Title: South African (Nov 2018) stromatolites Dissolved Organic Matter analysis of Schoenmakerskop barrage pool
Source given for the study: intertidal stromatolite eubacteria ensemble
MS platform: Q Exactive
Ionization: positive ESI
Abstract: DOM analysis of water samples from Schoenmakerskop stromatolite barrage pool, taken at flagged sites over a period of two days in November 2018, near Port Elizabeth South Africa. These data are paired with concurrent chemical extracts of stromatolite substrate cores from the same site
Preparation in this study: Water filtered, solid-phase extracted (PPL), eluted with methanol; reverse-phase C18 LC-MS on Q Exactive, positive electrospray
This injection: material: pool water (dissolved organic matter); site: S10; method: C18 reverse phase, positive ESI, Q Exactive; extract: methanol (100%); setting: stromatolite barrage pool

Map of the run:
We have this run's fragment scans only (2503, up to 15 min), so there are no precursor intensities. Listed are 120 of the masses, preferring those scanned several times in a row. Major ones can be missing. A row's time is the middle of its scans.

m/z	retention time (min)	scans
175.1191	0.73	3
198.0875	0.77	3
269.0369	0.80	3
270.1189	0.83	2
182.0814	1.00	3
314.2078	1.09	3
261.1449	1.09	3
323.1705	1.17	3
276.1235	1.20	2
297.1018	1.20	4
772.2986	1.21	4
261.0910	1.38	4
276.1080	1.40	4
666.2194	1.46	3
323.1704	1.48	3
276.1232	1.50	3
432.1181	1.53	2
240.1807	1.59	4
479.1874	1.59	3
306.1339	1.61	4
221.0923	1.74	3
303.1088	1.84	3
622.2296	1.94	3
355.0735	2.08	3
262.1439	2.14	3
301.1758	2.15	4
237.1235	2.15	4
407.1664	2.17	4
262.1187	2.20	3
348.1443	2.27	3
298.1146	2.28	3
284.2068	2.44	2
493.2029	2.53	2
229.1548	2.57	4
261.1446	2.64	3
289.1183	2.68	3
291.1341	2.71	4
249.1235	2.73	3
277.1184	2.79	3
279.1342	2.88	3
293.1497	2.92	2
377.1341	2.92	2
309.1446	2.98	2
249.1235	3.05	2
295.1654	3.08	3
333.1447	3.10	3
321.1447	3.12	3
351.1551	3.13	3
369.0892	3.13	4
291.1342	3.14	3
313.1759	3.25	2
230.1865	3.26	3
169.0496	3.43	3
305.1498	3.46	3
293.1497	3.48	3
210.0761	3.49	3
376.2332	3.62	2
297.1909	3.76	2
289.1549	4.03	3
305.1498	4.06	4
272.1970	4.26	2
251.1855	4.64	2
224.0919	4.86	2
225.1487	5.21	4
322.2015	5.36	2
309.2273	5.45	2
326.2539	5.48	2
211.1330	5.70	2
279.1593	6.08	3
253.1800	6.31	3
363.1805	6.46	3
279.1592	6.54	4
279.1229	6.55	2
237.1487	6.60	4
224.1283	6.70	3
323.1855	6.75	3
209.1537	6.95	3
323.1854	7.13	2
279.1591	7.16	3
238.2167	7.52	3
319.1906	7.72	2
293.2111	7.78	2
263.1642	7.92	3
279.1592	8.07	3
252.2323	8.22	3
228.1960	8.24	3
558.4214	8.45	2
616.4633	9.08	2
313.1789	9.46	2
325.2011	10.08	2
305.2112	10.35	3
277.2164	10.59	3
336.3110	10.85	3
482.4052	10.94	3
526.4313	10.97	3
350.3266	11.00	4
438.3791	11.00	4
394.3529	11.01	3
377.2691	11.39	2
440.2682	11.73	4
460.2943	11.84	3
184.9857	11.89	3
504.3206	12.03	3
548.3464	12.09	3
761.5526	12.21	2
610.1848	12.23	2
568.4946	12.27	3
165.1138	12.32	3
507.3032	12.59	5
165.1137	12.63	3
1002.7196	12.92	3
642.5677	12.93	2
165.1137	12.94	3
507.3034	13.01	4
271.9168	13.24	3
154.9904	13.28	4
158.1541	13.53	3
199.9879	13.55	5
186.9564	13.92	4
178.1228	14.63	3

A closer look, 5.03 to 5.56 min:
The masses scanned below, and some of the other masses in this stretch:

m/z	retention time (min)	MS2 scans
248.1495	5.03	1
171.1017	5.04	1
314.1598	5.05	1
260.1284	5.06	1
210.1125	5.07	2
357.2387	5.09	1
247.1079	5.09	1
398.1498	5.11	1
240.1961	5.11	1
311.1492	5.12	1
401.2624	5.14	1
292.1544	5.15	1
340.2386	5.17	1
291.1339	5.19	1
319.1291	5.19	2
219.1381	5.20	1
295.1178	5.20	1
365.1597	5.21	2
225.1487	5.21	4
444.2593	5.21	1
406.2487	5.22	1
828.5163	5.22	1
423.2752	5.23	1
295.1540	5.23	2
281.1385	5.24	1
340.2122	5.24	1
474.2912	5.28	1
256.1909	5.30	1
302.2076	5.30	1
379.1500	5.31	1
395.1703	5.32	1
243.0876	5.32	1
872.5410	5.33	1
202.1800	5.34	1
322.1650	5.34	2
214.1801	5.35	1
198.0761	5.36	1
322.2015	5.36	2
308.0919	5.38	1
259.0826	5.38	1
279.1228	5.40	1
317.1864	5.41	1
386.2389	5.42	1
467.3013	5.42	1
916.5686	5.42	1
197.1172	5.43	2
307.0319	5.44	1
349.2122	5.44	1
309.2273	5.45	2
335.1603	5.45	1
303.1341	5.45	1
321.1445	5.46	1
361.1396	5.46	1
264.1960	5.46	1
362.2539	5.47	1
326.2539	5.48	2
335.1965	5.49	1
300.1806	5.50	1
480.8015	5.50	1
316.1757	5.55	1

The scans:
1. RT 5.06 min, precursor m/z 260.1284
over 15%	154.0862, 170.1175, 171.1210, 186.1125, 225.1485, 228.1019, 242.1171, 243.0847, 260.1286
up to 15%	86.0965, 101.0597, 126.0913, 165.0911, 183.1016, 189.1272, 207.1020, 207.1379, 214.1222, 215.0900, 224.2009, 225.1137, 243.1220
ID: Ion formula C15H18NO3+; adduct and structure open.

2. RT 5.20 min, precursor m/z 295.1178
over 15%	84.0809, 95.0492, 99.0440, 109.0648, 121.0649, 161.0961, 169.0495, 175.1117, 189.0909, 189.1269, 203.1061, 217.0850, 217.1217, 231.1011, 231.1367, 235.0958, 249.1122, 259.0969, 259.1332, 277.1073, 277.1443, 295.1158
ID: Losses from the precursor: H2O to 277.1073, 2 H2O to 259.0969, CH2O2 to 249.1122, CH2O2 + H2O to 231.1011. By mass alone: 169.0495 C8H9O4+, 121.0649 C8H9O+, 109.0648 C7H9O+, 99.0440 C5H7O2+, 95.0492 C6H7O+, 84.0809 C5H10N+.

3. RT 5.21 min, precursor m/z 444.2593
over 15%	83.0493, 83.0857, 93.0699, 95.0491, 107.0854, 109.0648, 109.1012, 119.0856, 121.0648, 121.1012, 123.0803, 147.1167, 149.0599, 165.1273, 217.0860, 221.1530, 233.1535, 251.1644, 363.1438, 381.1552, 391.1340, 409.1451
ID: By mass alone: 165.1273 C11H17O+, 147.1167 C11H15+, 123.0803 C8H11O+, 121.0648 C8H9O+, 119.0856 C9H11+, 109.1012 C8H13+, 109.0648 C7H9O+, 107.0854 C8H11+, 95.0491 C6H7O+, 93.0699 C7H9+, 83.0857 C6H11+, 83.0493 C5H7O+.

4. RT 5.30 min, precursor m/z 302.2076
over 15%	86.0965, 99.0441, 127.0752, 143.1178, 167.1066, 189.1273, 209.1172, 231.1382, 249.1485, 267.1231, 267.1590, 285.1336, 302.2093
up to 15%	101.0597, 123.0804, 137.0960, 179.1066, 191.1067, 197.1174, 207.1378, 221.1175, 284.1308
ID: By mass alone: 167.1066 C10H15O2+, 143.1178 C7H15N2O+, 137.0960 C9H13O+, 127.0752 C7H11O2+, 123.0804 C8H11O+, 101.0597 C5H9O2+, 99.0441 C5H7O2+, 86.0965 C5H12N+.

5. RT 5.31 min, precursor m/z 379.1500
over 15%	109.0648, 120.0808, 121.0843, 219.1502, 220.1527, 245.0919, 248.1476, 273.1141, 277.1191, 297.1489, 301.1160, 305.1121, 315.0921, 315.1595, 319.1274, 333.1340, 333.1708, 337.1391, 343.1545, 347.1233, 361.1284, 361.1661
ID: Tentative composition C18H23N2O7+.

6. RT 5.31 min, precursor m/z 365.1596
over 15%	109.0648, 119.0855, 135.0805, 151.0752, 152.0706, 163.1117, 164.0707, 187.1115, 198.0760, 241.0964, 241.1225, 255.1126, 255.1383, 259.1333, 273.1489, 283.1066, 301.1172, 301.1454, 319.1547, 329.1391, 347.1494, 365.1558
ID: Losses from the precursor: H2O to 347.1494, 2 H2O to 329.1391, CH2O2 to 319.1547. By mass alone: 163.1117 C11H15O+, 152.0706 C8H10NO2+, 151.0752 C9H11O2+, 135.0805 C9H11O+, 119.0855 C9H11+, 109.0648 C7H9O+.

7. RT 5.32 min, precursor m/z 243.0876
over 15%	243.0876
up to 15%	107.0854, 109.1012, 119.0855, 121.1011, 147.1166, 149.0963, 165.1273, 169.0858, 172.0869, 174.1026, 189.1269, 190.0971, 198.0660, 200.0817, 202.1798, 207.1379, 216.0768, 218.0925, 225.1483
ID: Tentatively lumichrome, Cc1cc2nc3[nH]c(=O)[nH]c(=O)c3nc2cc1C (C12H10N4O2, [M+H]+). Likely class: Pteridines and derivatives. This scan alone may not settle the call.
Candidates for C12H10N4O2 [M+H]+, with the chance of each:
lumichrome, Cc1cc2nc3[nH]c(=O)[nH]c(=O)c3nc2cc1C: 0.59
8,9-dimethyl-1H-pyrimido[5,4-c]cinnoline-2,4-dione, Cc1cc2nnc3c(=O)[nH]c(=O)[nH]c3c2cc1C: 0.11
1,8-dimethylbenzo[g]pteridine-2,4-dione, Cc1ccc2nc3c(=O)[nH]c(=O)n(C)c3nc2c1: 0.05
something else: 0.25
Fragment ions:
172.0869 C10H10N3+ (loss of C2HNO2)
198.0660 C11H8N3O+ (loss of CH3NO)
200.0817 C11H10N3O+ (loss of HNCO)
216.0768 C11H10N3O2+ (loss of HCN)
243.0876 C12H11N4O2+ precursor

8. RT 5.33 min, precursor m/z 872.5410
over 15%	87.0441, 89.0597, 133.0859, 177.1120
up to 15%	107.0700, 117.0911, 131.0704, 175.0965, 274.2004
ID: Likely OCCOCCOCCOCCOCCOCCOCCOCCOCCOCCOCCOCCOCCOCCOCCOCCOCCOCCOCCO (C38H78O20, [M+NH4]+). Likely class: Organooxygen compounds.
Candidates for C38H78O20 [M+NH4]+, with the chance of each:
OCCOCCOCCOCCOCCOCCOCCOCCOCCOCCOCCOCCOCCOCCOCCOCCOCCOCCOCCO: 0.73
something else: 0.27
Fragment ions:
87.0441 C4H7O2+
89.0597 C4H9O2+ (*CCOCCO)
131.0704 C6H11O3+
133.0859 C6H13O3+ (*CCOCCOCCO)
177.1120 C8H17O4+ (*CCOCCOCCOCCO)

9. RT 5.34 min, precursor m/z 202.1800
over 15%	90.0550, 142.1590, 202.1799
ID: Likely formula C11H23NO2 ([M+H]+, ion C11H24NO2+). Likely class: Carboxylic acids and derivatives.
Fragment ions:
90.0550 C3H8NO2+ (loss of C8H16)
142.1590 C9H20N+ (loss of C2H4O2)
202.1799 C11H24NO2+ precursor

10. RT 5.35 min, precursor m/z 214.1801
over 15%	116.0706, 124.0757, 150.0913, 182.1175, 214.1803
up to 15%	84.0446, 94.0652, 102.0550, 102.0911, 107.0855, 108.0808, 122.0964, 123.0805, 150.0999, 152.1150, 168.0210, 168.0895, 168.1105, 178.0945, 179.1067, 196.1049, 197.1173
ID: Tentatively 1-heptan-2-ylpyrrolidine-2-carboxylic acid, CCCCCC(C)N1CCCC1C(=O)O (C12H23NO2, [M+H]+).

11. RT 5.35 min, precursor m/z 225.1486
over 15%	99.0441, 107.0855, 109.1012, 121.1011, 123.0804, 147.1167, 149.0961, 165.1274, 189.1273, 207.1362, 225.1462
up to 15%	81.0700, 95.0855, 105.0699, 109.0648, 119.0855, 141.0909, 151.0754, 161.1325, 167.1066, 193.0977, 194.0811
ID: Likely formula C13H20O3 ([M+H]+, ion C13H21O3+).
Fragment ions:
81.0700 C6H9+ (loss of C7H12O3)
95.0855 C7H11+ (loss of C6H10O3)
99.0441 C5H7O2+ (loss of C8H14O)
105.0699 C8H9+ (loss of C5H12O3)
107.0855 C8H11+ (loss of C5H10O3)
109.0648 C7H9O+ (loss of C6H12O2)
109.1012 C8H13+ (loss of C5H8O3)
119.0855 C9H11+ (loss of C4H10O3)
123.0804 C8H11O+ (loss of C5H10O2)
141.0909 C8H13O2+ (loss of C5H8O)
147.1167 C11H15+ (loss of C2H6O3)
149.0961 C10H13O+ (loss of C3H8O2)
151.0754 C9H11O2+ (loss of C4H10O)
161.1325 C12H17+ (loss of CH2O2 + H2O)
165.1274 C11H17O+ (loss of C2H4O2)
167.1066 C10H15O2+ (loss of C3H6O)
189.1273 C13H17O+ (loss of 2 H2O)
225.1462 C13H21O3+ precursor

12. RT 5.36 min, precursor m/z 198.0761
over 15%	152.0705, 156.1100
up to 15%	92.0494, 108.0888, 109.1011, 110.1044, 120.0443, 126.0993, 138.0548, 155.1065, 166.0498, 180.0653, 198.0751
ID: Likely formula C9H11NO4 ([M+H]+, ion C9H12NO4+).
Fragment ions:
92.0494 C6H6N+ (loss of C3H6O4)
120.0443 C7H6NO+ (loss of C2H6O3)
152.0705 C8H10NO2+ (loss of CH2O2)
198.0751 C9H12NO4+ precursor

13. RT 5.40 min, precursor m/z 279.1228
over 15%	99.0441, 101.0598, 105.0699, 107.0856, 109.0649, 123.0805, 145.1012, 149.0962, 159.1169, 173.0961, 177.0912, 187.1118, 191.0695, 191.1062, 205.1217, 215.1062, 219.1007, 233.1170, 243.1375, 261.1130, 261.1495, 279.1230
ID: Losses from the precursor: H2O to 261.1130, CH2O2 to 233.1170, C2H4O2 to 219.1007, CH2O2 + H2O to 215.1062. By mass alone: 159.1169 C12H15+, 149.0962 C10H13O+, 145.1012 C11H13+, 123.0805 C8H11O+, 109.0649 C7H9O+, 107.0856 C8H11+, 105.0699 C8H9+, 101.0598 C5H9O2+, 99.0441 C5H7O2+.

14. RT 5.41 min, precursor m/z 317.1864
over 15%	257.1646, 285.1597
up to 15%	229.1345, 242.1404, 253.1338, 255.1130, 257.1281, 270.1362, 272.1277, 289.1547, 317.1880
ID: Tentatively Amquinate, CCCc1cc2c(O)c(C(=O)OC)cnc2cc1N(CC)CC or a related isomer (C18H24N2O3, [M+H]+).
Candidates for C18H24N2O3 [M+H]+, with the chance of each:
Amquinate, CCCc1cc2c(O)c(C(=O)OC)cnc2cc1N(CC)CC: 0.19
CCC1=C(C)C(=O)NC1=Cc1[nH]c(C)c(C)c1CCC(=O)OC: 0.08
something else: 0.73
Fragment ions:
253.1338 C16H17N2O+
257.1646 C16H21N2O+ (loss of C2H4O2)
285.1597 C17H21N2O2+ (loss of CH4O)
317.1880 C18H25N2O3+ precursor

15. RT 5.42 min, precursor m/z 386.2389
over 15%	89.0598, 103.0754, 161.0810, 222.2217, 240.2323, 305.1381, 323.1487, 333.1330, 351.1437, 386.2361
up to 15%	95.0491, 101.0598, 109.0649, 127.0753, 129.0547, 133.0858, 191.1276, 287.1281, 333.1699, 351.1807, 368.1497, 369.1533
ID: Tentative composition C16H36NO9+. This spectrum alone may not be enough to confirm it.
Fragment ions:
89.0598 C4H9O2+
95.0491 C6H7O+
101.0598 C5H9O2+
103.0754 C5H11O2+
109.0649 C7H9O+
127.0753 C7H11O2+
129.0547 C6H9O3+
133.0858 C6H13O3+
161.0810 C7H13O4+
191.1276 C9H19O4+ (loss of C7H17NO5)
222.2217 C15H28N+
240.2323 C15H30NO+
386.2361 C16H36NO9+ precursor

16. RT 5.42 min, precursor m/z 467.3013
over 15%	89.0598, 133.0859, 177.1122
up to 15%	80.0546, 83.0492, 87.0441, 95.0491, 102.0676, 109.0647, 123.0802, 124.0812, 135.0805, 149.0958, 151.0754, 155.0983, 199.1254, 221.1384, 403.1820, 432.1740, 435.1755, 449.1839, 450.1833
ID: Ranked ion formulas (unconfirmed): C26H43O7+, score 0.30. By mass alone: 151.0754 C9H11O2+, 149.0958 C10H13O+, 135.0805 C9H11O+, 133.0859 C6H13O3+, 123.0802 C8H11O+, 109.0647 C7H9O+, 95.0491 C6H7O+, 89.0598 C4H9O2+, 87.0441 C4H7O2+, 83.0492 C5H7O+.

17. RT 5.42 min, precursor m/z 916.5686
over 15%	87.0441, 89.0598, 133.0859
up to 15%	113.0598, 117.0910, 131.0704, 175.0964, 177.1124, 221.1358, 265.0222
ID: Likely OCCOCCOCCOCCOCCOCCOCCOCCOCCOCCOCCOCCOCCOCCOCCOCCOCCOCCOCCOCCO (C40H82O21, [M+NH4]+). Likely class: Organooxygen compounds.
Candidates for C40H82O21 [M+NH4]+, with the chance of each:
OCCOCCOCCOCCOCCOCCOCCOCCOCCOCCOCCOCCOCCOCCOCCOCCOCCOCCOCCOCCO: 0.77
something else: 0.23
Fragment ions:
87.0441 C4H7O2+
89.0598 C4H9O2+ (*CCOCCO)
131.0704 C6H11O3+
133.0859 C6H13O3+ (*CCOCCOCCO)
177.1124 C8H17O4+ (*CCOCCOCCOCCO)

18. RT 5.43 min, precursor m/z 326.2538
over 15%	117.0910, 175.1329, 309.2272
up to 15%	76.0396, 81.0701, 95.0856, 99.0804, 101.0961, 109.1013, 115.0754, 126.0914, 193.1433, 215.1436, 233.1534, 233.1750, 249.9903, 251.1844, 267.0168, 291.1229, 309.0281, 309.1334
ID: Tentatively PPG (5), CC(O)COC(C)COC(C)COC(C)COC(C)CO or a related isomer (C15H32O6, [M+NH4]+). Likely class: Organooxygen compounds.
Candidates for C15H32O6 [M+NH4]+, with the chance of each:
PPG (5), CC(O)COC(C)COC(C)COC(C)COC(C)CO: 0.32
OCCCOCCCOCCCOCCCOCCCO: 0.22
CC(O)COCC(C)OCC(C)OCC(C)OCC(C)O (in silico): 0.06
CC(O)COC(C)COCC(C)OCC(C)OCC(C)O: 0.04
CC(O)COCC(C)OC(C)COCC(C)OC(C)CO: 0.03
something else: 0.33
Fragment ions:
99.0804 C6H11O+
115.0754 C6H11O2+
117.0910 C6H13O2+
175.1329 C9H19O3+
193.1433 C9H21O4+ (loss of C6H15NO2)
233.1750 C12H25O4+
309.2272 C15H33O6+ (loss of NH3)

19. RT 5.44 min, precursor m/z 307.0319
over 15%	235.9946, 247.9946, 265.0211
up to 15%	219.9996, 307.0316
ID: Tentative composition C12H11N4O2S2+.
Fragment ions:
219.9996 C9H6N3S2+ (loss of C3H5NO2)
235.9946 C9H6N3OS2+ (loss of C3H5NO)
247.9946 C10H6N3OS2+ (loss of C2H5NO)
265.0211 C10H9N4OS2+ (loss of C2H2O)
307.0316 C12H11N4O2S2+ precursor

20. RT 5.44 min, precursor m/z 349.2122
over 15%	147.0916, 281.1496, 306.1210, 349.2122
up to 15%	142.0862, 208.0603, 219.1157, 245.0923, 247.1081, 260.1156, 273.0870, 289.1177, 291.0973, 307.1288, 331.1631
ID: Ion formula C19H29N2O4+; adduct and structure open. This scan alone may not settle the call.
Fragment ions:
147.0916 C9H11N2+
247.1081 C13H15N2O3+ (loss of C6H14O)
281.1496 C14H21N2O4+ (loss of C5H8)
349.2122 C19H29N2O4+ precursor

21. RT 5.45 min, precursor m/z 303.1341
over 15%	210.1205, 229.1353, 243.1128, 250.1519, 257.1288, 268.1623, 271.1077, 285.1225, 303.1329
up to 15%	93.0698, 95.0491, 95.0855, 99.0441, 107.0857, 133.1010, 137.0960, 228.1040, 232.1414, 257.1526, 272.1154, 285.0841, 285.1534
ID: Ion formula C16H19N2O4+; adduct and structure open.
Fragment ions:
93.0698 C7H9+
95.0491 C6H7O+
95.0855 C7H11+
99.0441 C5H7O2+
107.0857 C8H11+ (loss of C8H8N2O4)
133.1010 C10H13+ (loss of C6H6N2O4)
137.0960 C9H13O+ (loss of C7H6N2O3)
243.1128 C14H15N2O2+ (loss of C2H4O2)
257.1288 C15H17N2O2+ (loss of CH2O2)
271.1077 C15H15N2O3+ (loss of CH4O)
285.1225 C16H17N2O3+ (loss of H2O)
303.1329 C16H19N2O4+ precursor

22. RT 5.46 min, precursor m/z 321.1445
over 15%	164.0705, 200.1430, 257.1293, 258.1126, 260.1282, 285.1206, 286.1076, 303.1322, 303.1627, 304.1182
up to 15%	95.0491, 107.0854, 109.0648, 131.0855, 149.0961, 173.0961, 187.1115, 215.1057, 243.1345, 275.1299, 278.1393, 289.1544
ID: Ion formula C16H21N2O5+; adduct and structure open.
Fragment ions:
95.0491 C6H7O+
107.0854 C8H11+
109.0648 C7H9O+
131.0855 C10H11+ (loss of C6H10N2O5)
149.0961 C10H13O+ (loss of C6H8N2O4)
164.0705 C9H10NO2+ (loss of C7H11NO3)
173.0961 C12H13O+ (loss of C4H8N2O4)
187.1115 C13H15O+ (loss of C3H6N2O4)
200.1430 C14H18N+ (loss of C2H3NO5)
215.1057 C14H15O2+ (loss of C2H6N2O3)
257.1293 C15H17N2O2+ (loss of CH2O2 + H2O)
258.1126 C15H16NO3+ (loss of CH5NO2)
260.1282 C15H18NO3+ (loss of CH3NO2)
278.1393 C15H20NO4+ (loss of HNCO)
286.1076 C16H16NO4+ (loss of H2O + NH3)
304.1182 C16H18NO5+ (loss of NH3)

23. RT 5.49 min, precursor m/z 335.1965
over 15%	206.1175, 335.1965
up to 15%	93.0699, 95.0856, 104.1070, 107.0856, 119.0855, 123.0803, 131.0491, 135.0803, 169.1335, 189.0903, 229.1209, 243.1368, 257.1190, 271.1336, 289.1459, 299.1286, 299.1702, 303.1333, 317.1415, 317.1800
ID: Tentative composition C18H27N2O4+.
Fragment ions:
93.0699 C7H9+
95.0856 C7H11+
104.1070 C5H14NO+
107.0856 C8H11+
119.0855 C9H11+
123.0803 C8H11O+
131.0491 C9H7O+
135.0803 C9H11O+
169.1335 C9H17N2O+ (loss of C9H10O3)
189.0903 C12H13O2+ (loss of C6H14N2O2)
206.1175 C12H16NO2+ (loss of C6H11NO2)
271.1336 C17H19O3+
335.1965 C18H27N2O4+ precursor

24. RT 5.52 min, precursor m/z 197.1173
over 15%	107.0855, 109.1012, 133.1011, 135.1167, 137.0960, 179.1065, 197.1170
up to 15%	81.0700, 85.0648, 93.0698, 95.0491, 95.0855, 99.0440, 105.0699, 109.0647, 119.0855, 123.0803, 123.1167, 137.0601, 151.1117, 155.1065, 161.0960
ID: Likely formula C11H16O3 ([M+H]+, ion C11H17O3+).
Candidates for C11H16O3 [M+H]+, with the chance of each:
Loliolide, CC1(C)CC(O)CC2(C)OC(=O)C=C12: 0.29
something else: 0.71
Fragment ions:
81.0700 C6H9+ (loss of C5H8O3)
85.0648 C5H9O+ (loss of C6H8O2)
93.0698 C7H9+ (loss of C4H8O3)
95.0491 C6H7O+ (loss of C5H10O2)
95.0855 C7H11+ (loss of C4H6O3)
99.0440 C5H7O2+ (loss of C6H10O)
105.0699 C8H9+ (loss of C3H8O3)
107.0855 C8H11+ (loss of C3H6O3)
109.0647 C7H9O+ (loss of C4H8O2)
109.1012 C8H13+ (loss of C3H4O3)
119.0855 C9H11+ (loss of C2H6O3)
123.0803 C8H11O+ (loss of C3H6O2)
123.1167 C9H15+ (loss of C2H2O3)
133.1011 C10H13+ (loss of CH2O2 + H2O)
135.1167 C10H15+ (loss of CH2O3)
137.0601 C8H9O2+ (loss of C3H8O)
137.0960 C9H13O+ (loss of C2H4O2)
151.1117 C10H15O+ (loss of CH2O2)
155.1065 C9H15O2+ (loss of C2H2O)
161.0960 C11H13O+ (loss of 2 H2O)
179.1065 C11H15O2+ (loss of H2O)
197.1170 C11H17O3+ precursor

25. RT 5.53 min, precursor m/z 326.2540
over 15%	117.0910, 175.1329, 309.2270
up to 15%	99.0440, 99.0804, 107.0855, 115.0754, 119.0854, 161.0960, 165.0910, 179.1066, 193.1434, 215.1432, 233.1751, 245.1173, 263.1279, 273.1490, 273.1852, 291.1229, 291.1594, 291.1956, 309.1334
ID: Likely formula C15H32O6 ([M+NH4]+, ion C15H36NO6+). Likely class: Organooxygen compounds.
Fragment ions:
99.0440 C5H7O2+
99.0804 C6H11O+
107.0855 C8H11+
115.0754 C6H11O2+
117.0910 C6H13O2+
119.0854 C9H11+
161.0960 C11H13O+
165.0910 C10H13O2+
175.1329 C9H19O3+
179.1066 C11H15O2+
193.1434 C9H21O4+ (loss of C6H15NO2)
233.1751 C12H25O4+
309.2270 C15H33O6+ (loss of NH3)

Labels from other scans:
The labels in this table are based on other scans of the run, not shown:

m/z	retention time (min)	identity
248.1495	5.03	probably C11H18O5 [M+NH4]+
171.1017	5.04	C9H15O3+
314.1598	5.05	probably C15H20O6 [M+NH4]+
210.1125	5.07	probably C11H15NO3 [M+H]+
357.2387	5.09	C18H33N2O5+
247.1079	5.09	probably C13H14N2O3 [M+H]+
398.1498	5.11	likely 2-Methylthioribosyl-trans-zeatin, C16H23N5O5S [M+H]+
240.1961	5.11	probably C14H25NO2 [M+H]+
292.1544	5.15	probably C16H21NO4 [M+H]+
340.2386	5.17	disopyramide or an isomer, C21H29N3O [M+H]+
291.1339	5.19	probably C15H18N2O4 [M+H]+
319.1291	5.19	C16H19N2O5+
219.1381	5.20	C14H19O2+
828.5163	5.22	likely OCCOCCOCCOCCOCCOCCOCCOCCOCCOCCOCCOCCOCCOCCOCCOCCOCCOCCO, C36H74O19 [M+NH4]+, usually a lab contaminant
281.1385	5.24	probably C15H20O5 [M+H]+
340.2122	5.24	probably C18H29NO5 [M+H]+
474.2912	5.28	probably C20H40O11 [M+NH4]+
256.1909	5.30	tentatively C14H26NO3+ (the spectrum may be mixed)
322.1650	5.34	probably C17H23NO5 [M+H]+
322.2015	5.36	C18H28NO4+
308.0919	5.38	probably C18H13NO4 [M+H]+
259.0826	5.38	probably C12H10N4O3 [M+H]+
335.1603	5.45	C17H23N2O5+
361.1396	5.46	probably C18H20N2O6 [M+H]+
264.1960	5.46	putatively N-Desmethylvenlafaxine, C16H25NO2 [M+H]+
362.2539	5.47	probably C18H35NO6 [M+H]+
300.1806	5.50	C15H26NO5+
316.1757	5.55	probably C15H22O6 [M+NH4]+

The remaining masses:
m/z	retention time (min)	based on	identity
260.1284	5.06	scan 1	probably C15H18NO3+
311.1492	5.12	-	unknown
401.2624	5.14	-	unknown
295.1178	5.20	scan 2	unknown
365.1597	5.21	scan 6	unknown
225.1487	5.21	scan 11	probably C13H20O3 [M+H]+
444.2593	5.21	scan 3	unknown
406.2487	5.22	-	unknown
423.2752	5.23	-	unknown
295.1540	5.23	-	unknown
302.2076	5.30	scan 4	unknown
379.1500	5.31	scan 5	tentatively C18H23N2O7+
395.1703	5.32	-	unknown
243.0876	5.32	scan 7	tentatively lumichrome, C12H10N4O2 [M+H]+
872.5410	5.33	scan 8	likely OCCOCCOCCOCCOCCOCCOCCOCCOCCOCCOCCOCCOCCOCCOCCOCCOCCOCCOCCO, C38H78O20 [M+NH4]+, usually a lab contaminant
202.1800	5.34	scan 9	probably C11H23NO2 [M+H]+
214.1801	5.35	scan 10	tentatively 1-heptan-2-ylpyrrolidine-2-carboxylic acid, C12H23NO2 [M+H]+
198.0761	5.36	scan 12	probably C9H11NO4 [M+H]+
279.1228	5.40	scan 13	unknown
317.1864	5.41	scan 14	tentatively Amquinate or an isomer, C18H24N2O3 [M+H]+
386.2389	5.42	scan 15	tentatively C16H36NO9+
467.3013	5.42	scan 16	unknown
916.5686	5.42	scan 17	likely OCCOCCOCCOCCOCCOCCOCCOCCOCCOCCOCCOCCOCCOCCOCCOCCOCCOCCOCCOCCO, C40H82O21 [M+NH4]+, usually a lab contaminant
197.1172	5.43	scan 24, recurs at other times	probably C11H16O3 [M+H]+ (perhaps background, or a peak's tail)
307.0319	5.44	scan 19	tentatively C12H11N4O2S2+
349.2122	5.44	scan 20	probably C19H29N2O4+
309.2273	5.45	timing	probably [M+H]+ of the molecule that gives 326.2539 (tentatively PPG (5) or an isomer), usually a lab contaminant
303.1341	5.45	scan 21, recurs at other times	C16H19N2O4+ (perhaps background, or a peak's tail)
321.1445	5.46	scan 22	C16H21N2O5+
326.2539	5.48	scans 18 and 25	tentatively PPG (5) or an isomer, C15H32O6 [M+NH4]+, usually a lab contaminant
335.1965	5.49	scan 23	tentatively C18H27N2O4+
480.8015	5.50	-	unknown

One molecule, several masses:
- At 5.48 min, 2 masses probably come from one molecule, tentatively PPG (5) or an isomer (C15H32O6), usually a lab contaminant: 326.2539 [M+NH4]+ and 309.2273 [M+H]+.